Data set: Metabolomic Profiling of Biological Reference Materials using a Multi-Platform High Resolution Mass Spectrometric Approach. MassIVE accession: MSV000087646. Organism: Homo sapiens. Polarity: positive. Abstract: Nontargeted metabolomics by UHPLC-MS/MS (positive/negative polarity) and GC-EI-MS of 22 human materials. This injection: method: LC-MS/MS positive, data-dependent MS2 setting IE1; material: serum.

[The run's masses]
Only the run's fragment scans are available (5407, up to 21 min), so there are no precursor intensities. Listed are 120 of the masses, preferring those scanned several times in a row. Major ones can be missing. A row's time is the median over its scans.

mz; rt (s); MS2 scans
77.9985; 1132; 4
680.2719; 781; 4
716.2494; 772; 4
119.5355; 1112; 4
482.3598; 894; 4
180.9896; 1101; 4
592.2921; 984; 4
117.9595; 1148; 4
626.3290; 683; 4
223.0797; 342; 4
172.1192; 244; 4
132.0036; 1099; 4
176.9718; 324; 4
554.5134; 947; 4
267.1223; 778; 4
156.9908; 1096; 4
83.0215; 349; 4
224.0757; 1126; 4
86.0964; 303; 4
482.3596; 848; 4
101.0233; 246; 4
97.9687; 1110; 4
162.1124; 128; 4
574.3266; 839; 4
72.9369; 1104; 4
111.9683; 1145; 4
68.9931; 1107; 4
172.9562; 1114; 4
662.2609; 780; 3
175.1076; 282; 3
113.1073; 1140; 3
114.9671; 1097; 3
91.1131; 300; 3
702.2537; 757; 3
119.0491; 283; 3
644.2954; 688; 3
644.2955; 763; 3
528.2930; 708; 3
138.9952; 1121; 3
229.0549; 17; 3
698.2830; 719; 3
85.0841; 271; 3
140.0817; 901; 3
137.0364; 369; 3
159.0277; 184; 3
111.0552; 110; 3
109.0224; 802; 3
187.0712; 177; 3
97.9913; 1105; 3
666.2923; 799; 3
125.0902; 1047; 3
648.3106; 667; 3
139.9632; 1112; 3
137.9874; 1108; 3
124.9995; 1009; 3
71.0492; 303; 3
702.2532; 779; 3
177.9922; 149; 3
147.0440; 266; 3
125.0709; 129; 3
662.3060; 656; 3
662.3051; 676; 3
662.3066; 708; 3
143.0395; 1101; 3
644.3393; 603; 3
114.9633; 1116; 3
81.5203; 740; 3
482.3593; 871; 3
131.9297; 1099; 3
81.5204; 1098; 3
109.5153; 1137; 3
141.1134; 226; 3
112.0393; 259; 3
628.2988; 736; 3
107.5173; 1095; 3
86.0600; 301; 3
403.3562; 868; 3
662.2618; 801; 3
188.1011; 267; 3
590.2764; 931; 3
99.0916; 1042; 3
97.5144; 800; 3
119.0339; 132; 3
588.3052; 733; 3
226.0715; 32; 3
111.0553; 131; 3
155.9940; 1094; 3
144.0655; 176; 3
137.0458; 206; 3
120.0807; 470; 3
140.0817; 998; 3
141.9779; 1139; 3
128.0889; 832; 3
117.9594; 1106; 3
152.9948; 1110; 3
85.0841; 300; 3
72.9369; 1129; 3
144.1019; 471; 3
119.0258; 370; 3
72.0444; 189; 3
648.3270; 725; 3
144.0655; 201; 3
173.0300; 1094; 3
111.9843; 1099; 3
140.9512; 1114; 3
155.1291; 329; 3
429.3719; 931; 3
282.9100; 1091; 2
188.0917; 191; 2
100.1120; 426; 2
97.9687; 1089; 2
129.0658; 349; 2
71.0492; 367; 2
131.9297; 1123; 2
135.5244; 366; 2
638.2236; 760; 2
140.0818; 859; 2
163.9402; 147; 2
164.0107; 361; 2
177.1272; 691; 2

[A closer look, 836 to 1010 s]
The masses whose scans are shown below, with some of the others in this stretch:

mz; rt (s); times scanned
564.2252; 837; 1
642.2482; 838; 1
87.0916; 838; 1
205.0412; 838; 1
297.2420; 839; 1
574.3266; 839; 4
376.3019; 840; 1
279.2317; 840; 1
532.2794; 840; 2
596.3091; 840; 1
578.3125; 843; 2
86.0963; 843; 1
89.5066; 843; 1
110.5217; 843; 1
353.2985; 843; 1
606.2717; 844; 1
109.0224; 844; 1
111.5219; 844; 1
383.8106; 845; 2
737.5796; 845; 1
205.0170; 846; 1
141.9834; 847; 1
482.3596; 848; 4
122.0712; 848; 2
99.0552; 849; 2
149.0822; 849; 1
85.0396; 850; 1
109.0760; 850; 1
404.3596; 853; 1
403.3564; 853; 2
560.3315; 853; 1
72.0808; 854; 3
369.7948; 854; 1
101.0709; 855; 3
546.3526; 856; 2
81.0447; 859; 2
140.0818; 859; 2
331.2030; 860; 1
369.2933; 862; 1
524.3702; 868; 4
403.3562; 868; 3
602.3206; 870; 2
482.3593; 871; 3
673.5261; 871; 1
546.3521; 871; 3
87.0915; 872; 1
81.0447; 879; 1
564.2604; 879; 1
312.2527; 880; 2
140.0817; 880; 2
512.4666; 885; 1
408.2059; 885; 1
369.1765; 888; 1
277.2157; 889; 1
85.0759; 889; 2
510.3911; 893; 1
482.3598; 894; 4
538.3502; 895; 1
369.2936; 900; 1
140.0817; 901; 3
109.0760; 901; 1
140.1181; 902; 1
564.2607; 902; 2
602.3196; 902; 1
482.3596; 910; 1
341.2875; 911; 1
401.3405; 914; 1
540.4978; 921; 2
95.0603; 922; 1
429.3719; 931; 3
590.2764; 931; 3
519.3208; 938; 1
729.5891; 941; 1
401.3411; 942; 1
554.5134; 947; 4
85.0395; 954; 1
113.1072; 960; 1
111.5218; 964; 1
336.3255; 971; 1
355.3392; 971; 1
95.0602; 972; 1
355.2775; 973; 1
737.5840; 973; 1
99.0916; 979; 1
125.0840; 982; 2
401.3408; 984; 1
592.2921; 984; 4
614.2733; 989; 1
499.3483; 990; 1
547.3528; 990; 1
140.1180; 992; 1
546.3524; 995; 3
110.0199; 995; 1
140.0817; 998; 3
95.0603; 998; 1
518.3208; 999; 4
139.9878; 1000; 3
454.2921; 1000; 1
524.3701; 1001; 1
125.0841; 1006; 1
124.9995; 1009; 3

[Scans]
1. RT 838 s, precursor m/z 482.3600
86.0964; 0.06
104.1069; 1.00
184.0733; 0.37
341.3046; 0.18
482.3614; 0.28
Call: [M+H]+ of LPC O-16:0, C24H52NO6P; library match, given at the level the spectrum supports. Compound class: ether lysophosphatidylcholine.

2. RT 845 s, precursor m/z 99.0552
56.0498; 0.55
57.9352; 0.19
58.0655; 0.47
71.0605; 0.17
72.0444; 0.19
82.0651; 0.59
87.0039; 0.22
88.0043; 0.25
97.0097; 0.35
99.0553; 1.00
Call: Losses from the precursor: HCN to 72.0444, CO to 71.0605, HNCO to 56.0498. Ion C4H7N2O+, likely [M+H]+ of C4H6N2O; structure open.

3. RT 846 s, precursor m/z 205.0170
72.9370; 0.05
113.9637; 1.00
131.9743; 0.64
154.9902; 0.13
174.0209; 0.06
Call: Likely inorganic or metal-containing ion.

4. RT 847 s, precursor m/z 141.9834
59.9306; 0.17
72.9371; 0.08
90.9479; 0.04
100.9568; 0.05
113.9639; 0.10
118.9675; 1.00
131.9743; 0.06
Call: Likely inorganic or metal-containing ion.

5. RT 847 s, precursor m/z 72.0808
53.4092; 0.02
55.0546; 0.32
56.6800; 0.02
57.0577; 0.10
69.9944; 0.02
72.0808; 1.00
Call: Losses from the precursor: NH3 to 55.0546. Composition C4H10N+; not identified further.

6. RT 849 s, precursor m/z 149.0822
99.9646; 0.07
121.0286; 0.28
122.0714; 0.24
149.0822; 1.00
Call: Losses from the precursor: HCN to 122.0714. Ion C7H9N4+, likely [M+H]+ of C7H8N4; structure open.

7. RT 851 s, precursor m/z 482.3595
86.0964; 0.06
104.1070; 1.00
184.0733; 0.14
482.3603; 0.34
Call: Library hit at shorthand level: LPC O-16:0 | C24H52NO6P | [M+H]+. Belongs to ether lysophosphatidylcholine.

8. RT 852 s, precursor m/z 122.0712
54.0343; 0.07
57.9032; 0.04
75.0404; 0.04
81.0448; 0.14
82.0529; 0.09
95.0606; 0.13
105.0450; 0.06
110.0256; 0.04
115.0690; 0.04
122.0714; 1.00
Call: Composition C6H8N3+; not identified further.

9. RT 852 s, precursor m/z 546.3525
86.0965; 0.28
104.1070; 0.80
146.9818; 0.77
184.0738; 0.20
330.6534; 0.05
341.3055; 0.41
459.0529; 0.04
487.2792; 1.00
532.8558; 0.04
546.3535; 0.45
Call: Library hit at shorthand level: LPC 18:0 | C26H54NO7P | [M+Na]+. The spectrum gives chain length, not branching or attachment site. Belongs to lysophosphatidylcholine.

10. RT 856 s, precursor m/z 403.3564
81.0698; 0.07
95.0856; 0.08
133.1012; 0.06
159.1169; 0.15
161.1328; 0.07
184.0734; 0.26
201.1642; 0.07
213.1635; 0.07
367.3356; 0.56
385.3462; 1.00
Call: Ion C27H47O2+, likely [M+H]+ of C27H46O2; structure open. Class: Steroids and steroid derivatives.
Chance of each structure for C27H46O2 [M+H]+: CC(C)CCCC(C)C1CCC2C3CC4OC45CC(O)CCC5(C)C3CCC12C (0.16); 4beta-hydroxy-cholesterol (LMST01010014), CC(C)CCCC(C)C1CCC2C3CC=C4C(O)C(O)CCC4(C)C3CCC12C (0.12); 5Alpha-Cholestan-3Beta-Ol-6-One, CC(C)CCCC(C)C1CCC2C3CC(=O)C4CC(O)CCC4(C)C3CCC12C (0.07); CC(C)CCCC(C)C1CC(O)C2C3=C(CCC12C)C1(C)CCC(O)CC1CC3 (0.05); CC(C)CCCC(C)C1CCC2C3CC(=O)C4CCC(O)CC4(C)C3CCC12C (0.03); something else (0.57)

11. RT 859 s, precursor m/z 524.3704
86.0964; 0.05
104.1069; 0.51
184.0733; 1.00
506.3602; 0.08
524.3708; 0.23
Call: lysophosphatidylcholine; LPC 18:0; C26H54NO7P; [M+H]+.

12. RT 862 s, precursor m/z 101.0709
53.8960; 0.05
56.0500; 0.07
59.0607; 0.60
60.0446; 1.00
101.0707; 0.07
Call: Composition C4H9N2O+; not identified further.

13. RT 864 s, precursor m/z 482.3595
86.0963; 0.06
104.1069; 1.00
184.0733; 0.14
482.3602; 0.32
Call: LPC O-16:0, C24H52NO6P, [M+H]+ (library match). Class: ether lysophosphatidylcholine.

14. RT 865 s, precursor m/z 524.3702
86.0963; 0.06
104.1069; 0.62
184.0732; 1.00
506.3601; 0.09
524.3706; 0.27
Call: lysophosphatidylcholine; LPC 18:0; C26H54NO7P; [M+H]+.

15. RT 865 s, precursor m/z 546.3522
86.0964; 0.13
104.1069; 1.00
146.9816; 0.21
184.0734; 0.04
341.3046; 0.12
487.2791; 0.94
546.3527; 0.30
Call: C26H54NO7P, seen as [M+Na]+: LPC 18:0. (lysophosphatidylcholine)

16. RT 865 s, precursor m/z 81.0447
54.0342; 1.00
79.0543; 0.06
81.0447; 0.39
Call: Ion C4H5N2+, likely [M+H]+ of C4H4N2; structure open.
Chance of each structure: Pyrimidine, c1cncnc1 as [M+H]+ (0.34); 1H-imidazol-5-ylmethanol, OCc1cnc[nH]1 as [M+H-H2O]+ (0.07); Pyrazine, c1cnccn1 as [M+H]+ (0.03); something else (0.56)

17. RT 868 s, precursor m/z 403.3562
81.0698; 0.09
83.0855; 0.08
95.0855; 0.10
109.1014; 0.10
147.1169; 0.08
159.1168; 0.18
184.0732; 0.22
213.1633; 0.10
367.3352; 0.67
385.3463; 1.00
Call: Ion C27H47O2+, likely [M+H]+ of C27H46O2; structure open. Class: Steroids and steroid derivatives.
Chance of each structure for C27H46O2 [M+H]+: CC(C)CCCC(C)C1CCC2C3CC4OC45CC(O)CCC5(C)C3CCC12C (0.16); 4beta-hydroxy-cholesterol (LMST01010014), CC(C)CCCC(C)C1CCC2C3CC=C4C(O)C(O)CCC4(C)C3CCC12C (0.12); 5Alpha-Cholestan-3Beta-Ol-6-One, CC(C)CCCC(C)C1CCC2C3CC(=O)C4CC(O)CCC4(C)C3CCC12C (0.07); CC(C)CCCC(C)C1CC(O)C2C3=C(CCC12C)C1(C)CCC(O)CC1CC3 (0.05); CC(C)CCCC(C)C1CCC2C3CC(=O)C4CCC(O)CC4(C)C3CCC12C (0.03); something else (0.57)

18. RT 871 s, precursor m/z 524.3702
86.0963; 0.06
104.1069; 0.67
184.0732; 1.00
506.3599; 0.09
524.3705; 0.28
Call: Level 3: LPC 18:0 | C26H54NO7P | [M+H]+.

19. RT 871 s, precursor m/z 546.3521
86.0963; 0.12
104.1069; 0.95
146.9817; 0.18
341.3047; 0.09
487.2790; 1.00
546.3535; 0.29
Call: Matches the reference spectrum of LPC 18:0: C26H54NO7P, ion [M+Na]+. Compound class: lysophosphatidylcholine.

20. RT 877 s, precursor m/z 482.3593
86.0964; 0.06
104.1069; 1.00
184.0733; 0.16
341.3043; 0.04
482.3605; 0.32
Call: Lipid LPC O-16:0 (C24H52NO6P, [M+H]+), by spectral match. Class: ether lysophosphatidylcholine.

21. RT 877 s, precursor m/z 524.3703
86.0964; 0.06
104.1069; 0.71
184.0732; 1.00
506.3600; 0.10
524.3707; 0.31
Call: Level 3: LPC 18:0 | C26H54NO7P | [M+H]+.

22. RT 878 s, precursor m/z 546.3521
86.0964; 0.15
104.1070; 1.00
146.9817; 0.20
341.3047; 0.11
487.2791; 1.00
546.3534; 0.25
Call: C26H54NO7P, seen as [M+Na]+: LPC 18:0. Branching and the place of the chain on the backbone are not determined. Class: lysophosphatidylcholine.

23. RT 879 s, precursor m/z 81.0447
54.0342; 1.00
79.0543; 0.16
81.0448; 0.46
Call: Ion C4H5N2+, likely [M+H]+ of C4H4N2; structure open.
Chance of each structure for C4H4N2 [M+H]+: Pyrimidine, c1cncnc1 (0.14); Pyrazine, c1cnccn1 (0.10); Pyridazine, c1ccnnc1 (0.03); something else (0.73)

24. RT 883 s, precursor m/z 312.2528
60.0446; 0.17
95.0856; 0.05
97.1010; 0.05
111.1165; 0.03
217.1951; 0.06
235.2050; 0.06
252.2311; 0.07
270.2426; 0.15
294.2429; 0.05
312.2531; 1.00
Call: Composition C18H34NO3+; not identified further.

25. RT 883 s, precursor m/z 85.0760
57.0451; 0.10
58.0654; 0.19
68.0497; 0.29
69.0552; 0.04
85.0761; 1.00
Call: Composition C4H9N2+; not identified further.
Chance of each structure for C4H8N2 [M+H]+: 4-aminobutanenitrile, N#CCCCN (0.22); 3,4-dihydro-2H-pyrrol-5-amine, NC1=NCCC1 (0.04); something else (0.74)

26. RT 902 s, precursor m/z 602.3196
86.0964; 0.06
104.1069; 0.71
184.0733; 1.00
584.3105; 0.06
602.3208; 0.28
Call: By mass alone: 104.1069 C5H14NO+, 86.0964 C5H12N+. Often a marker: 104.1069 (choline); isomers are possible. Ranked ion formulas (unconfirmed): C30H49KN3O7+, score 0.15.

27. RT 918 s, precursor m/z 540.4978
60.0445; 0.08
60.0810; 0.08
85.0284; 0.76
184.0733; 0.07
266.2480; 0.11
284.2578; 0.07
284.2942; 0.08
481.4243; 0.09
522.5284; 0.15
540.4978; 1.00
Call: CAR 26:0, C33H65NO4, [M+H]+; acylcarnitine by its class-specific fragments.

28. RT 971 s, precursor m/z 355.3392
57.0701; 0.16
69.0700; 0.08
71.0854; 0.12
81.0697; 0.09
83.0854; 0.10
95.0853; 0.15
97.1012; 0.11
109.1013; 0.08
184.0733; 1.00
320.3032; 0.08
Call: By mass alone: 97.1012 C7H13+, 95.0853 C7H11+, 83.0854 C6H11+, 71.0854 C5H11+, 57.0701 C4H9+.

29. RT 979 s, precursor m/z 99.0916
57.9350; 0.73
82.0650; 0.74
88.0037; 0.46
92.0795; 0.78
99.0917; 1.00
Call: Losses from the precursor: NH3 to 82.0650. Ion C5H11N2+, likely [M+H]+ of C5H10N2; structure open.

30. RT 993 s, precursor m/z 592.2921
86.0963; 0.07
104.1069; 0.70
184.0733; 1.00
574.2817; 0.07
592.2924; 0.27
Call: By mass alone: 104.1069 C5H14NO+, 86.0963 C5H12N+. Often a marker: 104.1069 (choline); isomers are possible.

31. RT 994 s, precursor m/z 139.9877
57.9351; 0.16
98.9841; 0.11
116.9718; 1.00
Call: Likely inorganic or metal-containing ion.

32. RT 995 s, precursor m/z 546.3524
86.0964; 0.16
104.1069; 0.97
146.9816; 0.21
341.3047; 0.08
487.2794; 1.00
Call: LPC 18:0, C26H54NO7P, [M+Na]+ (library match). (lysophosphatidylcholine)

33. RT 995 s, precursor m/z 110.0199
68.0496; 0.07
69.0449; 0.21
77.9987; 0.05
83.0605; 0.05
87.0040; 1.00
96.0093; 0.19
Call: Likely inorganic or metal-containing ion. A better scan would help confirm this.

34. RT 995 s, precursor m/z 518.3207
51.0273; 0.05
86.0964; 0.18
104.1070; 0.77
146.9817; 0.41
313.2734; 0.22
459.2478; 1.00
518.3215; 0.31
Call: [M+Na]+ of LPC 16:0, C24H50NO7P; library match, given at the level the spectrum supports. Belongs to lysophosphatidylcholine.

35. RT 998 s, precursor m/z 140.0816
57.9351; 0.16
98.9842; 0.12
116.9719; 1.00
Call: Composition C6H10N3O+; not identified further. A better scan would help confirm this. Some main peaks are unassigned, so the spectrum may be mixed.

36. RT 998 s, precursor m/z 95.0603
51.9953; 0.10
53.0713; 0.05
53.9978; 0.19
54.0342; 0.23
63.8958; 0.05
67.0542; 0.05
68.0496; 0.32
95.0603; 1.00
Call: Composition C5H7N2+; not identified further.

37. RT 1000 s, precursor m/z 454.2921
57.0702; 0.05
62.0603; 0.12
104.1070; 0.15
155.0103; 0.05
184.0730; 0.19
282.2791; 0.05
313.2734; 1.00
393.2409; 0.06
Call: Composition C21H45NO7P+; not identified further. Class: Glycerophospholipids.

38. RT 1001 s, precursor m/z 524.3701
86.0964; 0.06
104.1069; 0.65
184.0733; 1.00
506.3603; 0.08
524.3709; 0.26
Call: Fragments are those of a lysophosphatidylcholine. Mass fits LPC 18:0, C26H54NO7P, as [M+H]+.

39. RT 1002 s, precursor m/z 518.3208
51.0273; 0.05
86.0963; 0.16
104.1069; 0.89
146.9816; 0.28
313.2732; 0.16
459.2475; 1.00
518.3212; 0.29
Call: LPC 16:0, C24H50NO7P, [M+Na]+ (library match). Class: lysophosphatidylcholine.

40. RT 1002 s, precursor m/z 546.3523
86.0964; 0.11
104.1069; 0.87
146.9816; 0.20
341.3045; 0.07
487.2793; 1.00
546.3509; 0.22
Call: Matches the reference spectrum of LPC 18:0: C26H54NO7P, ion [M+Na]+. Class: lysophosphatidylcholine.

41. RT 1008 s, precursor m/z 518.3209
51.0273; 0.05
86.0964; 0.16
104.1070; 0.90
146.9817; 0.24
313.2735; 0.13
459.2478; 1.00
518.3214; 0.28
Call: LPC 16:0, C24H50NO7P, [M+Na]+ (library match). Compound class: lysophosphatidylcholine.

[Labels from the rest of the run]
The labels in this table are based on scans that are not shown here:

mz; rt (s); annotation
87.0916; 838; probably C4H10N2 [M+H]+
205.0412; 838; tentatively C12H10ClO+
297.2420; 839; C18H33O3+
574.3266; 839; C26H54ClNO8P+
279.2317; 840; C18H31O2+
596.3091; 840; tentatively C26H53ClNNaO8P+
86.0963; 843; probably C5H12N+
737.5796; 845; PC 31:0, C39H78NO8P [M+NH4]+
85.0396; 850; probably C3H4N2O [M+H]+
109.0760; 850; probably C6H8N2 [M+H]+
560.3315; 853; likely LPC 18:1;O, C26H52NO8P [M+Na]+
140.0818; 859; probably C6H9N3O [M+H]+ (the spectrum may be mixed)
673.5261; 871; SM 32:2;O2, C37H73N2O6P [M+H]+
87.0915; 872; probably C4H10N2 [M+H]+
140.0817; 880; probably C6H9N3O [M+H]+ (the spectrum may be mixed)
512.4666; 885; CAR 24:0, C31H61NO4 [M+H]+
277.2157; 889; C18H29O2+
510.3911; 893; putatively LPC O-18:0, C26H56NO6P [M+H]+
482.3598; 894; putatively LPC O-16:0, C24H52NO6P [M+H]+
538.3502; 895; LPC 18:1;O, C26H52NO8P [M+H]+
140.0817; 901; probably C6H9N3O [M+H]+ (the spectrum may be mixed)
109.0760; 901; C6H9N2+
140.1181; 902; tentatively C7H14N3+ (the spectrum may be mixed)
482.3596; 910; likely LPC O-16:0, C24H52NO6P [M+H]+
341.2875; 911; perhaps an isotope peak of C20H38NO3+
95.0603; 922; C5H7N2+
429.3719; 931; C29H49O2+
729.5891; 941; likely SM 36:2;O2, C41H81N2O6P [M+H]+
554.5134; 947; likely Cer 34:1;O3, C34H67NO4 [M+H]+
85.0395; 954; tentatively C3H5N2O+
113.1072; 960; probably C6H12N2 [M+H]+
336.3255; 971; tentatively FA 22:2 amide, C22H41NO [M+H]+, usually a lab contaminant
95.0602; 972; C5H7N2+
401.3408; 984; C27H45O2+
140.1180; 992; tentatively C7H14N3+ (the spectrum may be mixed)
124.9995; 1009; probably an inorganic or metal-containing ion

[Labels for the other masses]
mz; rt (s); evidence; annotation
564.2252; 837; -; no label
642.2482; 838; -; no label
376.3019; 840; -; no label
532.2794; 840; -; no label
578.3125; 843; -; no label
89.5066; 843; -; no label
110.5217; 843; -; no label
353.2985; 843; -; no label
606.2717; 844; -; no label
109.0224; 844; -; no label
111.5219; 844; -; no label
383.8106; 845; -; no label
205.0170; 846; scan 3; probably an inorganic or metal-containing ion
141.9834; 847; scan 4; probably an inorganic or metal-containing ion
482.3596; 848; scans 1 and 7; putatively LPC O-16:0, C24H52NO6P [M+H]+
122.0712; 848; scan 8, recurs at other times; C6H8N3+ (perhaps background, or a peak's tail)
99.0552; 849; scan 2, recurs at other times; probably C4H6N2O [M+H]+ (perhaps background, or a peak's tail)
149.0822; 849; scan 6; probably C7H8N4 [M+H]+
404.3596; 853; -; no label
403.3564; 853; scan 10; probably C27H46O2 [M+H]+
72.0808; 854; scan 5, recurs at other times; C4H10N+ (perhaps background, or a peak's tail)
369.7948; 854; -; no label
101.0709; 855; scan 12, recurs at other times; C4H9N2O+ (perhaps background, or a peak's tail)
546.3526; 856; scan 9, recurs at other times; putatively LPC 18:0, C26H54NO7P [M+Na]+ (perhaps background, or a peak's tail)
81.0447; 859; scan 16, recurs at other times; probably C4H4N2 [M+H]+ (perhaps background, or a peak's tail)
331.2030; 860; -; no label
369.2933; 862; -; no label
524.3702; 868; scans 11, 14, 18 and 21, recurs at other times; LPC 18:0, C26H54NO7P [M+H]+ (perhaps background, or a peak's tail)
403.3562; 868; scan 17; probably C27H46O2 [M+H]+
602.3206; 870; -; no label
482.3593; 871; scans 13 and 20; putatively LPC O-16:0, C24H52NO6P [M+H]+
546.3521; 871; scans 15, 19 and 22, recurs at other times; putatively LPC 18:0, C26H54NO7P [M+Na]+ (perhaps background, or a peak's tail)
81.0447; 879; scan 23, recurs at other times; probably C4H4N2 [M+H]+ (perhaps background, or a peak's tail)
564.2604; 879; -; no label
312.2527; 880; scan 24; C18H34NO3+
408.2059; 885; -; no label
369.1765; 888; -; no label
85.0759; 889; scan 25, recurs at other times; C4H9N2+ (perhaps background, or a peak's tail)
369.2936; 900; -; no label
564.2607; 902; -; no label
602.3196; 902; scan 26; no label
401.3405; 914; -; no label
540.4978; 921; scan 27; CAR 26:0, C33H65NO4 [M+H]+
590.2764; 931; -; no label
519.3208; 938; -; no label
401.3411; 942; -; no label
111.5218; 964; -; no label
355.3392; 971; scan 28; no label
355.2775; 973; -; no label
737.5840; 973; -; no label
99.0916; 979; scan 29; probably C5H10N2 [M+H]+
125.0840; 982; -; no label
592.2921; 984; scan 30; no label
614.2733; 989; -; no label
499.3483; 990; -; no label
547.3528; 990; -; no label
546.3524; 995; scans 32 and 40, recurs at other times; putatively LPC 18:0, C26H54NO7P [M+Na]+ (perhaps background, or a peak's tail)
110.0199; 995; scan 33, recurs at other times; probably an inorganic or metal-containing ion (perhaps background, or a peak's tail)
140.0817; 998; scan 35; probably C6H10N3O+ (the spectrum may be mixed)
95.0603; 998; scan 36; C5H7N2+
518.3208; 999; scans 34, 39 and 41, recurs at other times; putatively LPC 16:0, C24H50NO7P [M+Na]+ (perhaps background, or a peak's tail)
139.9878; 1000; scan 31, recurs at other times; probably an inorganic or metal-containing ion (perhaps background, or a peak's tail)
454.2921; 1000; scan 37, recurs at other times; C21H45NO7P+ (perhaps background, or a peak's tail)
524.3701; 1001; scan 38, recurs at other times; LPC 18:0, C26H54NO7P [M+H]+ (perhaps background, or a peak's tail)
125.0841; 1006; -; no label